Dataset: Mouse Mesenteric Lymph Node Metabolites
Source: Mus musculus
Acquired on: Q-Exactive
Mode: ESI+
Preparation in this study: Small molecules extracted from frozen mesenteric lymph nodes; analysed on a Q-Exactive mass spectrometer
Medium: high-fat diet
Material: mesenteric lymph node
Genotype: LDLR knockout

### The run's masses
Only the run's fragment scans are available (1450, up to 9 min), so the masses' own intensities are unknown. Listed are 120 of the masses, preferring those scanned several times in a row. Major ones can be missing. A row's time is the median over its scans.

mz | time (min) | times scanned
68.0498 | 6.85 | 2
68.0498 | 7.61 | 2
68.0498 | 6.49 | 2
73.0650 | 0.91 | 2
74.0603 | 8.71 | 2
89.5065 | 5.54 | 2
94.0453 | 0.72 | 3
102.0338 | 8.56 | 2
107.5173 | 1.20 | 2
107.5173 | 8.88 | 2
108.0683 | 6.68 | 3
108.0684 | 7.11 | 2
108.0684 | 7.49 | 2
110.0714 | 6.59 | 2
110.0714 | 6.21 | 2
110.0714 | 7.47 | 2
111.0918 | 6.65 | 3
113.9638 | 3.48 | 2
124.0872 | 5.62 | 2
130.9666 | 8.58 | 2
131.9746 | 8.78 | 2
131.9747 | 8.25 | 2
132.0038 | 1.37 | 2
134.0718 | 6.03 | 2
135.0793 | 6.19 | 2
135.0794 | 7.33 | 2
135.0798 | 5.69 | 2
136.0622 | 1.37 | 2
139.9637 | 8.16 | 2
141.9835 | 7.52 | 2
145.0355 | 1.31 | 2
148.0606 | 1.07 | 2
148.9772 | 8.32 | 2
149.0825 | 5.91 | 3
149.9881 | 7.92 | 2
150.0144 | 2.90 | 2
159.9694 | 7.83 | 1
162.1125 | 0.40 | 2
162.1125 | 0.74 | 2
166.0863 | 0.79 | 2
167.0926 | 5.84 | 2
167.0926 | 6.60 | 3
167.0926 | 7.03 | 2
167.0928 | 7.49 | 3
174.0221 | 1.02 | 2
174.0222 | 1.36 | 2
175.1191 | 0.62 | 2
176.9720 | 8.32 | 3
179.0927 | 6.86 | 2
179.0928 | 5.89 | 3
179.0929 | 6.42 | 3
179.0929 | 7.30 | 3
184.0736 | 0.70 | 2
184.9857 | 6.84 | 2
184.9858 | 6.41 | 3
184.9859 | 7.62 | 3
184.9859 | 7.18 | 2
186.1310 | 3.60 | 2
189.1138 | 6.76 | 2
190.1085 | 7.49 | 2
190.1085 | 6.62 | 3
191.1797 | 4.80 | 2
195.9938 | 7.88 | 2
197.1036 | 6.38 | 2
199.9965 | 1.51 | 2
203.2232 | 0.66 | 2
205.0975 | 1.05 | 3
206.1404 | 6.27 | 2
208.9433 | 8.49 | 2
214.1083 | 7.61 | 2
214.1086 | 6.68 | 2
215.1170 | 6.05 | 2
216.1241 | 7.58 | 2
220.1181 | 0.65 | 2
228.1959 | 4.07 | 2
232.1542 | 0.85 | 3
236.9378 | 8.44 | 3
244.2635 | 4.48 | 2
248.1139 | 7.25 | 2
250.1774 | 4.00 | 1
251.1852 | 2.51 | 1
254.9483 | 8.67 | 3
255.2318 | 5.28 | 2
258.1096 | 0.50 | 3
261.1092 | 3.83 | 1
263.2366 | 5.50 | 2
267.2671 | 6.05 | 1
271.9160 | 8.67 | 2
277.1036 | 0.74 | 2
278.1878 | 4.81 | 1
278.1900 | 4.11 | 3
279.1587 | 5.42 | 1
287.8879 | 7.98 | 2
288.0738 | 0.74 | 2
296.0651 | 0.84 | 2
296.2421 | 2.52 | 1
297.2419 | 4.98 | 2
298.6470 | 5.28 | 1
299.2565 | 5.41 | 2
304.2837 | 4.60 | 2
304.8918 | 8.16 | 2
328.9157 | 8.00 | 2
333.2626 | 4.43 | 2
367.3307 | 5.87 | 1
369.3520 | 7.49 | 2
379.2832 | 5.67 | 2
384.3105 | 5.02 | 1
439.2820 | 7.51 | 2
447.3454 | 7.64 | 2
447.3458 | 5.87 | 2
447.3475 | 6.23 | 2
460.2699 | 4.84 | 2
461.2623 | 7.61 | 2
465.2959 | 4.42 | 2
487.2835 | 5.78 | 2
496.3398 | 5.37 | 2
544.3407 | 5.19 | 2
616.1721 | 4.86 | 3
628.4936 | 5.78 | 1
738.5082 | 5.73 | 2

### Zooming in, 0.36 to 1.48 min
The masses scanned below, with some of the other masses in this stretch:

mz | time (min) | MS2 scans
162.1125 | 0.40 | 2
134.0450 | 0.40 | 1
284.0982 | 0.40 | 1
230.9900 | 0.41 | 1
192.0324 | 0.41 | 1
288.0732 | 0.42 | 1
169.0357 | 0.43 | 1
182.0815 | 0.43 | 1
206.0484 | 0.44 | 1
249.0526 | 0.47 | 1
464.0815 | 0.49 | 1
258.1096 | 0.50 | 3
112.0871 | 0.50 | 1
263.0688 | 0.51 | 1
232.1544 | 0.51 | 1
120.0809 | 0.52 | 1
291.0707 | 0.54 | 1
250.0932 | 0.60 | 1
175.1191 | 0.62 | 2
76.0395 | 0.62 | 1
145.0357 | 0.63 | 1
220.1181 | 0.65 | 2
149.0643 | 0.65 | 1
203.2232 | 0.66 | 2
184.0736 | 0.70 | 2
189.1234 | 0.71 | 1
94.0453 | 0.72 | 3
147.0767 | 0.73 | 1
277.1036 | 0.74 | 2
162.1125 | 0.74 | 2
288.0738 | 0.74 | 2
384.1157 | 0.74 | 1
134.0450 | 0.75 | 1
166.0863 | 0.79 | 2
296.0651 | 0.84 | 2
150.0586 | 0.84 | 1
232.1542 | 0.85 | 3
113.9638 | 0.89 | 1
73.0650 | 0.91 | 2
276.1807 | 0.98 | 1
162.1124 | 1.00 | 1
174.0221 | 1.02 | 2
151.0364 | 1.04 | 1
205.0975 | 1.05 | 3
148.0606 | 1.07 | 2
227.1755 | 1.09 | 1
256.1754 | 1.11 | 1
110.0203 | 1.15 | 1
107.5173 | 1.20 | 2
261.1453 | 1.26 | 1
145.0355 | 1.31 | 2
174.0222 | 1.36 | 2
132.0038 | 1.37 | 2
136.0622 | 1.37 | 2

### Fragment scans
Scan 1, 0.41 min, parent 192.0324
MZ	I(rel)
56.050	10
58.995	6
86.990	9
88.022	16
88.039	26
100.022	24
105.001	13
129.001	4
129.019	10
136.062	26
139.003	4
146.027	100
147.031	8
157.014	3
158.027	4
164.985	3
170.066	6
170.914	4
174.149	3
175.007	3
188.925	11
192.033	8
Ion C6H10NO4S+, likely [M+H]+ of C6H9NO4S; structure open. Confidence 0.94. Class: Carboxylic acids and derivatives.
Peak formulas, by exact mass:
m/z 56.050 C3H6N+
m/z 58.995 C2H3S+
m/z 86.990 C3H3OS+
m/z 88.022 C3H6NS+
m/z 88.039 C3H6NO2+
m/z 100.022 C4H6NS+
m/z 105.001 C3H5O2S+
m/z 129.019 C5H5O4+
m/z 146.027 C5H8NO2S+
m/z 192.033 C6H10NO4S+ (precursor)
Chance of each structure for C6H9NO4S [M+H]+:
26% 2-methyl-1,3-thiazolidine-2,4-dicarboxylic acid, CC1(C(=O)O)NC(C(=O)O)CS1
12% thiomorpholine-3,5-dicarboxylic acid, O=C(O)C1CSCC(C(=O)O)N1
10% 2-(carboxymethyl)-1,3-thiazolidine-4-carboxylic acid, O=C(O)CC1NC(C(=O)O)CS1
7% thiomorpholine-2,5-dicarboxylic acid, O=C(O)C1CSC(C(=O)O)CN1
45% other

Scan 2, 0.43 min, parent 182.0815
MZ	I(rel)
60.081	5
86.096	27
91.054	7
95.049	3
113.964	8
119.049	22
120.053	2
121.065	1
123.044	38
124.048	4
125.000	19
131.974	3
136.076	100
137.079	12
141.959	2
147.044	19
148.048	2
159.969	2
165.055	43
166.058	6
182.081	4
Level 3: C9H11NO3 | [M+H]+ | Tyrosine or isomer | NC(Cc1ccc(O)cc1)C(=O)O.
Peak formulas, by exact mass:
m/z 91.054 C7H7+
m/z 95.049 C6H7O+
m/z 119.049 C8H7O+
m/z 121.065 C8H9O+
m/z 123.044 C7H7O2+
m/z 136.076 C8H10NO+
m/z 147.044 C9H7O2+
m/z 165.055 C9H9O3+
m/z 182.081 C9H12NO3+ (precursor)

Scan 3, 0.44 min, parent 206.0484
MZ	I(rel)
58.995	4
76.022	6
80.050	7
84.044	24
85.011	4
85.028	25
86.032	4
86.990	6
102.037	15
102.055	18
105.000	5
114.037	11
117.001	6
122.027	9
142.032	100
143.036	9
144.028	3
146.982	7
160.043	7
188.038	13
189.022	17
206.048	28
Ion C7H12NO4S+, likely [M+H]+ of C7H11NO4S; structure open. Confidence 0.89. Class: Carboxylic acids and derivatives.
Peak formulas, by exact mass:
m/z 58.995 C2H3S+
m/z 76.022 C2H6NS+
m/z 80.050 C5H6N+
m/z 84.044 C4H6NO+
m/z 85.011 C4H5S+
m/z 85.028 C4H5O2+
m/z 86.990 C3H3OS+
m/z 102.037 C4H8NS+
m/z 102.055 C4H8NO2+
m/z 105.000 C3H5O2S+
m/z 114.037 C5H8NS+
m/z 117.001 C4H5O2S+
m/z 122.027 C3H8NO2S+
m/z 142.032 C6H8NOS+
m/z 160.043 C6H10NO2S+
m/z 188.038 C7H10NO3S+
m/z 189.022 C7H9O4S+
m/z 206.048 C7H12NO4S+ (precursor)
Chance of each structure for C7H11NO4S [M+H]+:
17% 4-[[(1R)-1-carboxy-2-sulfanylethyl]amino]but-2-enoic acid, O=C(O)C=CCNC(CS)C(=O)O
13% O=C(O)CCC1NC(C(=O)O)CS1 (in silico)
4% 4-[(2R)-2-amino-2-carboxyethyl]sulfanylbut-2-enoic acid, NC(CSCC=CC(=O)O)C(=O)O
66% other

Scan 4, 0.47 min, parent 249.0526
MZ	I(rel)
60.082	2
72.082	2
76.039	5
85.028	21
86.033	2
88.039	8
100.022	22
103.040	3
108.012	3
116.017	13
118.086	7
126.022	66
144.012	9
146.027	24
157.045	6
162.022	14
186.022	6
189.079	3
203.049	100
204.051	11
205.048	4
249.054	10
Ion C8H13N2O5S+, likely [M+H]+ of C8H12N2O5S; structure open. Confidence 0.93. Class: Carboxylic acids and derivatives.
Peak formulas, by exact mass:
m/z 76.039 C2H6NO2+
m/z 85.028 C4H5O2+
m/z 88.039 C3H6NO2+
m/z 100.022 C4H6NS+
m/z 116.017 C4H6NOS+
m/z 118.086 C5H12NO2+
m/z 126.022 C2H8NO3S+
m/z 144.012 C5H6NO2S+
m/z 146.027 C5H8NO2S+
m/z 162.022 C5H8NO3S+
m/z 186.022 C7H8NO3S+
m/z 203.049 C7H11N2O3S+
m/z 249.054 C8H13N2O5S+ (precursor)
Chance of each structure for C8H12N2O5S [M+H]+:
11% CC1(C(=O)O)NC(C(=O)NCC(=O)O)CS1 (in silico)
8% O=C(O)CNC(=O)C1CSCC(C(=O)O)N1 (in silico)
81% other

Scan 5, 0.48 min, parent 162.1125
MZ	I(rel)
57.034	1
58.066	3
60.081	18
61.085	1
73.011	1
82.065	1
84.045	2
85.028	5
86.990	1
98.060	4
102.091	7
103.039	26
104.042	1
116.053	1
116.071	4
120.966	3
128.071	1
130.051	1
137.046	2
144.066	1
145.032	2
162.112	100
Ion formula C7H16NO3+; adduct and structure open. Confidence 1.00.
Peak formulas, by exact mass:
m/z 58.066 C3H8N+
m/z 60.081 C3H10N+
m/z 84.045 C4H6NO+
m/z 85.028 C4H5O2+
m/z 98.060 C5H8NO+
m/z 102.091 C5H12NO+
m/z 103.039 C4H7O3+
m/z 116.071 C5H10NO2+
m/z 128.071 C6H10NO2+
m/z 162.112 C7H16NO3+ (precursor)

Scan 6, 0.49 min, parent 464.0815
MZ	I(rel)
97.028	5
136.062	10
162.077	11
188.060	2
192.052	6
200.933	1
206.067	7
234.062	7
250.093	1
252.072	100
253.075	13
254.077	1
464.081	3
Level 2: 2-[[9-[(2S,3S,4R,5R)-3,4-dihydroxy-5-(phosphonooxymethyl)oxolan-2-yl]purin-6-yl]amino]butanedioic acid | C14H18N5O11P | [M+H]+ | c1nc2c(NC(CC(=O)O)C(=O)O)ncnc2n1C1OC(COP(=O)(O)O)C(O)C1O.
Peak formulas, by exact mass:
m/z 97.028 C5H5O2+
m/z 136.062 C5H6N5+ protonated adenine
m/z 192.052 C7H6N5O2+
m/z 464.081 C14H19N5O11P+ (precursor)

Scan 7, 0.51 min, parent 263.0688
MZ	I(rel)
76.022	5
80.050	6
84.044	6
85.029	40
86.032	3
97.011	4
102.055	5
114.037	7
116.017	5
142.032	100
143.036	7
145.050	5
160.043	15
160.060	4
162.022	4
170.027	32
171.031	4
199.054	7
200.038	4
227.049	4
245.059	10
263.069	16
Ion formula C9H15N2O5S+; adduct and structure open. Confidence 0.99. Class: Carboxylic acids and derivatives.
Peak formulas, by exact mass:
m/z 76.022 C2H6NS+
m/z 80.050 C5H6N+
m/z 84.044 C4H6NO+
m/z 85.029 C4H5O2+
m/z 97.011 C5H5S+
m/z 102.055 C4H8NO2+
m/z 114.037 C5H8NS+
m/z 116.017 C4H6NOS+
m/z 142.032 C6H8NOS+
m/z 145.050 C6H9O4+
m/z 160.043 C6H10NO2S+
m/z 160.060 C6H10NO4+
m/z 170.027 C7H8NO2S+
m/z 199.054 C8H11N2O2S+
m/z 200.038 C8H10NO3S+
m/z 227.049 C9H11N2O3S+
m/z 245.059 C9H13N2O4S+
m/z 263.069 C9H15N2O5S+ (precursor)
Chance of each structure for C9H16N2O6S [M+H-H2O]+:
16% O=C(O)CCC(O)NC(CS)C(=O)NCC(=O)O (in silico)
84% other

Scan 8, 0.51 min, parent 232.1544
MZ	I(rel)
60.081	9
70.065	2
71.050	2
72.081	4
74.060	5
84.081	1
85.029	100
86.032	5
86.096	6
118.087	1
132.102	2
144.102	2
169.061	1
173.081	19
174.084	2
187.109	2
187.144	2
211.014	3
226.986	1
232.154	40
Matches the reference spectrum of CAR 4:0: C11H21NO4, ion [M+H]+. Compound class: acylcarnitine.
Peak formulas, by exact mass:
m/z 60.081 C3H10N+
m/z 71.050 C4H7O+
m/z 85.029 C4H5O2+
m/z 144.102 C7H14NO2+
m/z 173.081 C8H13O4+
m/z 232.154 C11H22NO4+ (precursor)

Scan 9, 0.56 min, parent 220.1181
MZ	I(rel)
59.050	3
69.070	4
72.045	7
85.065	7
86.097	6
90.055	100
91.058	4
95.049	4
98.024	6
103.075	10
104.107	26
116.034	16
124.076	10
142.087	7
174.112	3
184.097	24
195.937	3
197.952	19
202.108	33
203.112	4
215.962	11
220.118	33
Neutral formula C9H17NO5 ([M+H]+); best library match pantothenic acid, SMILES CC(C)(CO)C(O)C(=O)NCCC(=O)O.
Peak formulas, by exact mass:
m/z 59.050 C3H7O+
m/z 69.070 C5H9+
m/z 72.045 C3H6NO+
m/z 85.065 C5H9O+
m/z 86.097 C5H12N+
m/z 90.055 C3H8NO2+
m/z 95.049 C6H7O+
m/z 98.024 C4H4NO2+
m/z 103.075 C5H11O2+
m/z 116.034 C4H6NO3+
m/z 124.076 C7H10NO+
m/z 142.087 C7H12NO2+
m/z 174.112 C8H16NO3+
m/z 184.097 C9H14NO3+
m/z 202.108 C9H16NO4+
m/z 220.118 C9H18NO5+ (precursor)

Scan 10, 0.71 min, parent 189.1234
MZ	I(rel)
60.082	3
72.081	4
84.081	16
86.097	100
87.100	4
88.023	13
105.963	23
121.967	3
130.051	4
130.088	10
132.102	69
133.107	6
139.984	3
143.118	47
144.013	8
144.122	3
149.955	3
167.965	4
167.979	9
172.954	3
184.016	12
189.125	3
Ion C8H17N2O3+, likely [M+H]+ of C8H16N2O3; structure open. Confidence 0.95. Class: Carboxylic acids and derivatives.
Peak formulas, by exact mass:
m/z 84.081 C5H10N+
m/z 86.097 C5H12N+
m/z 132.102 C6H14NO2+
m/z 143.118 C7H15N2O+
m/z 189.125 C8H17N2O3+ (precursor)
Chance of each structure for C8H16N2O3 [M+H]+:
34% Gly-Leu, CC(C)CC(NC(=O)CN)C(=O)O
8% Gly-Ile, CCC(C)C(NC(=O)CN)C(=O)O
58% other

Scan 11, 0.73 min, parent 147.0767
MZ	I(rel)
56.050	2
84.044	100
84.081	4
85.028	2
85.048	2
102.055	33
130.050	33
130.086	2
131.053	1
Level 2: Glutamine | C5H10N2O3 | [M+H]+ | N=C(O)CCC(N)C(=O)O. Compound class: Organic acids and derivatives > Carboxylic acids and derivatives.
Peak formulas, by exact mass:
m/z 56.050 C3H6N+
m/z 84.044 C4H6NO+
m/z 85.028 C4H5O2+
m/z 102.055 C4H8NO2+
m/z 130.050 C5H8NO3+

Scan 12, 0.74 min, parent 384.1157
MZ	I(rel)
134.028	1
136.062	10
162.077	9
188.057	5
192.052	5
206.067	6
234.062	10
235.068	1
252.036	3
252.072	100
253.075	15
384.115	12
C14H17N5O8, seen as [M+H]+. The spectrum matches S-N6-succinyladenosine, C(=O)(O)C(CC(=O)O)Nc1ncnc2c1ncn2C1OC(CO)C(O)C1O (MSI level 2).
Peak formulas, by exact mass:
m/z 136.062 C5H6N5+ protonated adenine
m/z 162.077 C7H8N5+
m/z 188.057 C8H6N5O+
m/z 252.072 C9H10N5O4+
m/z 384.115 C14H18N5O8+ (precursor)

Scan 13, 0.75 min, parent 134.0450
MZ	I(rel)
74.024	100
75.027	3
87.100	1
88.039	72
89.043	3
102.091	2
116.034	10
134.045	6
[M+H]+ of C4H7NO4: Aspartic acid, NC(CC(=O)O)C(=O)O. Confidence 0.97. Class: Carboxylic acids and derivatives.
Peak formulas, by exact mass:
m/z 74.024 C2H4NO2+
m/z 88.039 C3H6NO2+
m/z 116.034 C4H6NO3+
m/z 134.045 C4H8NO4+ (precursor)
Chance of each structure for C4H7NO4 [M+H]+:
97% Aspartic acid, NC(CC(=O)O)C(=O)O
3% other

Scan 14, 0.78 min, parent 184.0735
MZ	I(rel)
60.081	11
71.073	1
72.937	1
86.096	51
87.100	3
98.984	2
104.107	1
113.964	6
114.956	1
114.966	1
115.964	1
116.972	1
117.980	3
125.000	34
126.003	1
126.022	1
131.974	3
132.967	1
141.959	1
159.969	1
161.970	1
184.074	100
Putatively Phosphocholine (C5H14NO4P, [M+H]+): C[N+](C)(C)CCOP(=O)([O-])O.
Peak formulas, by exact mass:
m/z 60.081 C3H10N+ protonated trimethylamine
m/z 86.096 C5H12N+
m/z 98.984 H4O4P+
m/z 125.000 C2H6O4P+
m/z 184.074 C5H15NO4P+ (precursor)

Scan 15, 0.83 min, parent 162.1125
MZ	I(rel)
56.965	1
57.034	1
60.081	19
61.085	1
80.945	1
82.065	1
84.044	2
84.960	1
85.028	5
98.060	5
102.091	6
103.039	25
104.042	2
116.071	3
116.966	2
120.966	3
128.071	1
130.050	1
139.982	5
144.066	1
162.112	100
Ion formula C7H16NO3+; adduct and structure open. Confidence 1.00.
Peak formulas, by exact mass:
m/z 60.081 C3H10N+
m/z 84.044 C4H6NO+
m/z 85.028 C4H5O2+
m/z 98.060 C5H8NO+
m/z 102.091 C5H12NO+
m/z 103.039 C4H7O3+
m/z 116.071 C5H10NO2+
m/z 128.071 C6H10NO2+
m/z 162.112 C7H16NO3+ (precursor)

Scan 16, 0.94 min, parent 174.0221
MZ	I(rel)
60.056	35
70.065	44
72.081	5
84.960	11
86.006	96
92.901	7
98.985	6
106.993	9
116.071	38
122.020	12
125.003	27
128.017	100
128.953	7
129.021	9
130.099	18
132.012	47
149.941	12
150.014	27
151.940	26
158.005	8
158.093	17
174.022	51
Ion formula C6H8NO3S+; adduct and structure open. Confidence 0.95.
Peak formulas, by exact mass:
m/z 70.065 C4H8N+
m/z 86.006 C3H4NS+
m/z 128.017 C5H6NOS+
m/z 132.012 C4H6NO2S+
m/z 174.022 C6H8NO3S+ (precursor)
Chance of each structure for C6H7NO3S [M+H]+:
15% 7-oxo-4-thia-1-azabicyclo[3.2.0]heptane-2-carboxylic acid, O=C(O)C1CSC2CC(=O)N21
15% CC(=O)C1=NC(C(=O)O)CS1 (in silico)
8% 7-oxo-4-thia-1-azabicyclo[3.2.0]heptane-3-carboxylic acid, O=C(O)C1CN2C(=O)CC2S1
62% other

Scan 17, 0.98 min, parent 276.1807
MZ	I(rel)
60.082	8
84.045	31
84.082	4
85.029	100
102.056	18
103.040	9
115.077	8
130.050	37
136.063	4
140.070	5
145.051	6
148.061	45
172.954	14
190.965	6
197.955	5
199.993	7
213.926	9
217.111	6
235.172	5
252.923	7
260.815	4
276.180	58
Fragments are those of a acylcarnitine. Mass fits CAR 6:0;O, C13H25NO5, as [M+H]+.
Peak formulas, by exact mass:
m/z 60.082 C3H10N+
m/z 84.045 C4H6NO+
m/z 84.082 C5H10N+
m/z 85.029 C4H5O2+
m/z 102.056 C4H8NO2+
m/z 103.040 C4H7O3+
m/z 130.050 C5H8NO3+
m/z 148.061 C5H10NO4+
m/z 276.180 C13H26NO5+ (precursor)

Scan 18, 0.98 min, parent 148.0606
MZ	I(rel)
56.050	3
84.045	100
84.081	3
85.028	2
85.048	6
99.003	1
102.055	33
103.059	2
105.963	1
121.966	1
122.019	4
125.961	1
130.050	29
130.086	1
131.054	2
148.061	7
Putatively glutamic acid (C5H9NO4, [M+H]+): NC(CCC(=O)O)C(=O)O. Class: Organic acids and derivatives > Carboxylic acids and derivatives.
Peak formulas, by exact mass:
m/z 56.050 C3H6N+
m/z 84.045 C4H6NO+
m/z 85.028 C4H5O2+
m/z 102.055 C4H8NO2+
m/z 130.050 C5H8NO3+
m/z 148.061 C5H10NO4+ (precursor)

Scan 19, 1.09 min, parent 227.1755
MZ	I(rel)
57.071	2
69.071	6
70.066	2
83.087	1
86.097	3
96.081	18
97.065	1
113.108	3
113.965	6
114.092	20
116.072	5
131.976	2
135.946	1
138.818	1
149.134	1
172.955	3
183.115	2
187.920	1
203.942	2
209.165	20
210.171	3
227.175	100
Ion formula C12H23N2O2+; adduct and structure open. Confidence 0.99.
Peak formulas, by exact mass:
m/z 57.071 C4H9+
m/z 69.071 C5H9+
m/z 70.066 C4H8N+
m/z 83.087 C6H11+
m/z 86.097 C5H12N+
m/z 96.081 C6H10N+
m/z 97.065 C6H9O+
m/z 113.108 C6H13N2+
m/z 114.092 C6H12NO+
m/z 116.072 C5H10NO2+
m/z 209.165 C12H21N2O+
m/z 227.175 C12H23N2O2+ (precursor)

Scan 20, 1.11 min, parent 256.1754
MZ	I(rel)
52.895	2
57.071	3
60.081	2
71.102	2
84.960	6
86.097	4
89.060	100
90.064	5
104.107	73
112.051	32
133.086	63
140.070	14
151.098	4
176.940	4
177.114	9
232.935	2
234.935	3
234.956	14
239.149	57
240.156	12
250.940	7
Ion formula C10H26NO6+; adduct and structure open. Confidence 1.00. Class: Organooxygen compounds.
Peak formulas, by exact mass:
m/z 89.060 C4H9O2+
m/z 133.086 C6H13O3+
m/z 239.149 C10H23O6+

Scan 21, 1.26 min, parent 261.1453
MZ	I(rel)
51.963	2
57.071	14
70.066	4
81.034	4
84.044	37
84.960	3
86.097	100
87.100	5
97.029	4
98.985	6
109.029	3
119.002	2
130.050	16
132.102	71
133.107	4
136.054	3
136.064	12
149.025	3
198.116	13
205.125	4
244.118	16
gamma-Glutamylleucine, C11H20N2O5, [M+H]+, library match (level 2). SMILES CC(C)CC(NC(=O)CCC(N)C(=O)O)C(=O)O No standard was run, so an isomer is possible.
Peak formulas, by exact mass:
m/z 84.044 C4H6NO+
m/z 86.097 C5H12N+
m/z 130.050 C5H8NO3+
m/z 132.102 C6H14NO2+
m/z 244.118 C11H18NO5+

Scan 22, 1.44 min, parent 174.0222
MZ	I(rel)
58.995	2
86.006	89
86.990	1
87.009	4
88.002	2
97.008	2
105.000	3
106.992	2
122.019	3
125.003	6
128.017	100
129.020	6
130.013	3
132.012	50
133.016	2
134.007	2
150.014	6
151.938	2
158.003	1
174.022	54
Ion C6H8NO3S+, likely [M+H]+ of C6H7NO3S; structure open. Confidence 0.77.
Peak formulas, by exact mass:
m/z 86.006 C3H4NS+
m/z 128.017 C5H6NOS+
m/z 132.012 C4H6NO2S+
m/z 174.022 C6H8NO3S+ (precursor)
Chance of each structure for C6H7NO3S [M+H]+:
21% CC(=O)C1=NC(C(=O)O)CS1 (in silico)
7% 7-oxo-4-thia-1-azabicyclo[3.2.0]heptane-2-carboxylic acid, O=C(O)C1CSC2CC(=O)N21
72% other

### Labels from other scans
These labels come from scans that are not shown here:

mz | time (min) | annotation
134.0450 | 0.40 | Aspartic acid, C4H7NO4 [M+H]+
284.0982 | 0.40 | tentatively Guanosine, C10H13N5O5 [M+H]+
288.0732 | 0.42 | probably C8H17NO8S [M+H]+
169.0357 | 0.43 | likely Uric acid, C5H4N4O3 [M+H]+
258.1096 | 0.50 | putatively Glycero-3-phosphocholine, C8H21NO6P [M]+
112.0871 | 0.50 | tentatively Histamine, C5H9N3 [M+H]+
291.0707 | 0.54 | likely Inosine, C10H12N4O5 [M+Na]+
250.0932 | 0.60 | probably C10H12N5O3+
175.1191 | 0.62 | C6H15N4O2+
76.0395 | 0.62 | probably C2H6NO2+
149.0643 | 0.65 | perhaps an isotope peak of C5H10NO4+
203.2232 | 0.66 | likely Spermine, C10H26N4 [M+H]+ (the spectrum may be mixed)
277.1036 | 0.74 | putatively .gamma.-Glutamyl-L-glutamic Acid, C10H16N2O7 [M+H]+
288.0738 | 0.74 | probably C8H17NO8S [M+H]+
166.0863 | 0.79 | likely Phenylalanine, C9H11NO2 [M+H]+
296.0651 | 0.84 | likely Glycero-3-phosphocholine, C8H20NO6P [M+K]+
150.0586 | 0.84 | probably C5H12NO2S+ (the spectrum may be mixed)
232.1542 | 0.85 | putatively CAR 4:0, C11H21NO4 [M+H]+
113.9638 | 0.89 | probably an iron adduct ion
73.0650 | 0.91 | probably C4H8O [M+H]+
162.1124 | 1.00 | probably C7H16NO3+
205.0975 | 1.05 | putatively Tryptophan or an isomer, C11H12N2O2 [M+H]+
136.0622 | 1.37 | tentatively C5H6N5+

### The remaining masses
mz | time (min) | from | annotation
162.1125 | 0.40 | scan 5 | C7H16NO3+
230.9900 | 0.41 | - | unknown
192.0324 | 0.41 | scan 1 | probably C6H9NO4S [M+H]+
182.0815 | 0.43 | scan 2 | tentatively Tyrosine or an isomer, C9H11NO3 [M+H]+
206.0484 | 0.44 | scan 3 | probably C7H11NO4S [M+H]+
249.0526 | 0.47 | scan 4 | probably C8H12N2O5S [M+H]+
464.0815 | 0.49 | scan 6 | putatively 2-[[9-[(2S,3S,4R,5R)-3,4-dihydroxy-5-(phosphonooxymethyl)oxolan-2-yl]purin-6-yl]amino]butanedioic acid, C14H18N5O11P [M+H]+
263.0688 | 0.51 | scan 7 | C9H15N2O5S+
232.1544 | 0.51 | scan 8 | putatively CAR 4:0, C11H21NO4 [M+H]+
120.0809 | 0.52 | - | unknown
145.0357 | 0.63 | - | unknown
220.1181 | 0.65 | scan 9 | putatively pantothenic acid, C9H17NO5 [M+H]+
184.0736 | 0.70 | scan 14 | putatively Phosphocholine, C5H14NO4P [M+H]+
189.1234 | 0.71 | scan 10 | probably C8H16N2O3 [M+H]+
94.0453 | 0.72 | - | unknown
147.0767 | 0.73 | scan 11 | putatively Glutamine, C5H10N2O3 [M+H]+
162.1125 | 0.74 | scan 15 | C7H16NO3+
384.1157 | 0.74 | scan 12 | putatively S-N6-succinyladenosine, C14H17N5O8 [M+H]+
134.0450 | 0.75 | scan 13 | Aspartic acid, C4H7NO4 [M+H]+
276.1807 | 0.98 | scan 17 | CAR 6:0;O, C13H25NO5 [M+H]+
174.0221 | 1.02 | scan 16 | C6H8NO3S+
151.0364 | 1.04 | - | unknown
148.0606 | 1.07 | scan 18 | putatively glutamic acid, C5H9NO4 [M+H]+
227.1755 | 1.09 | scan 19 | C12H23N2O2+
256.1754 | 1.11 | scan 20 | C10H26NO6+
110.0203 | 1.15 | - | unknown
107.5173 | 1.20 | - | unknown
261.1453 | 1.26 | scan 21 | putatively gamma-Glutamylleucine or an isomer, C11H20N2O5 [M+H]+
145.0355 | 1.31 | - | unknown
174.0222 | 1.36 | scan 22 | probably C6H7NO3S [M+H]+
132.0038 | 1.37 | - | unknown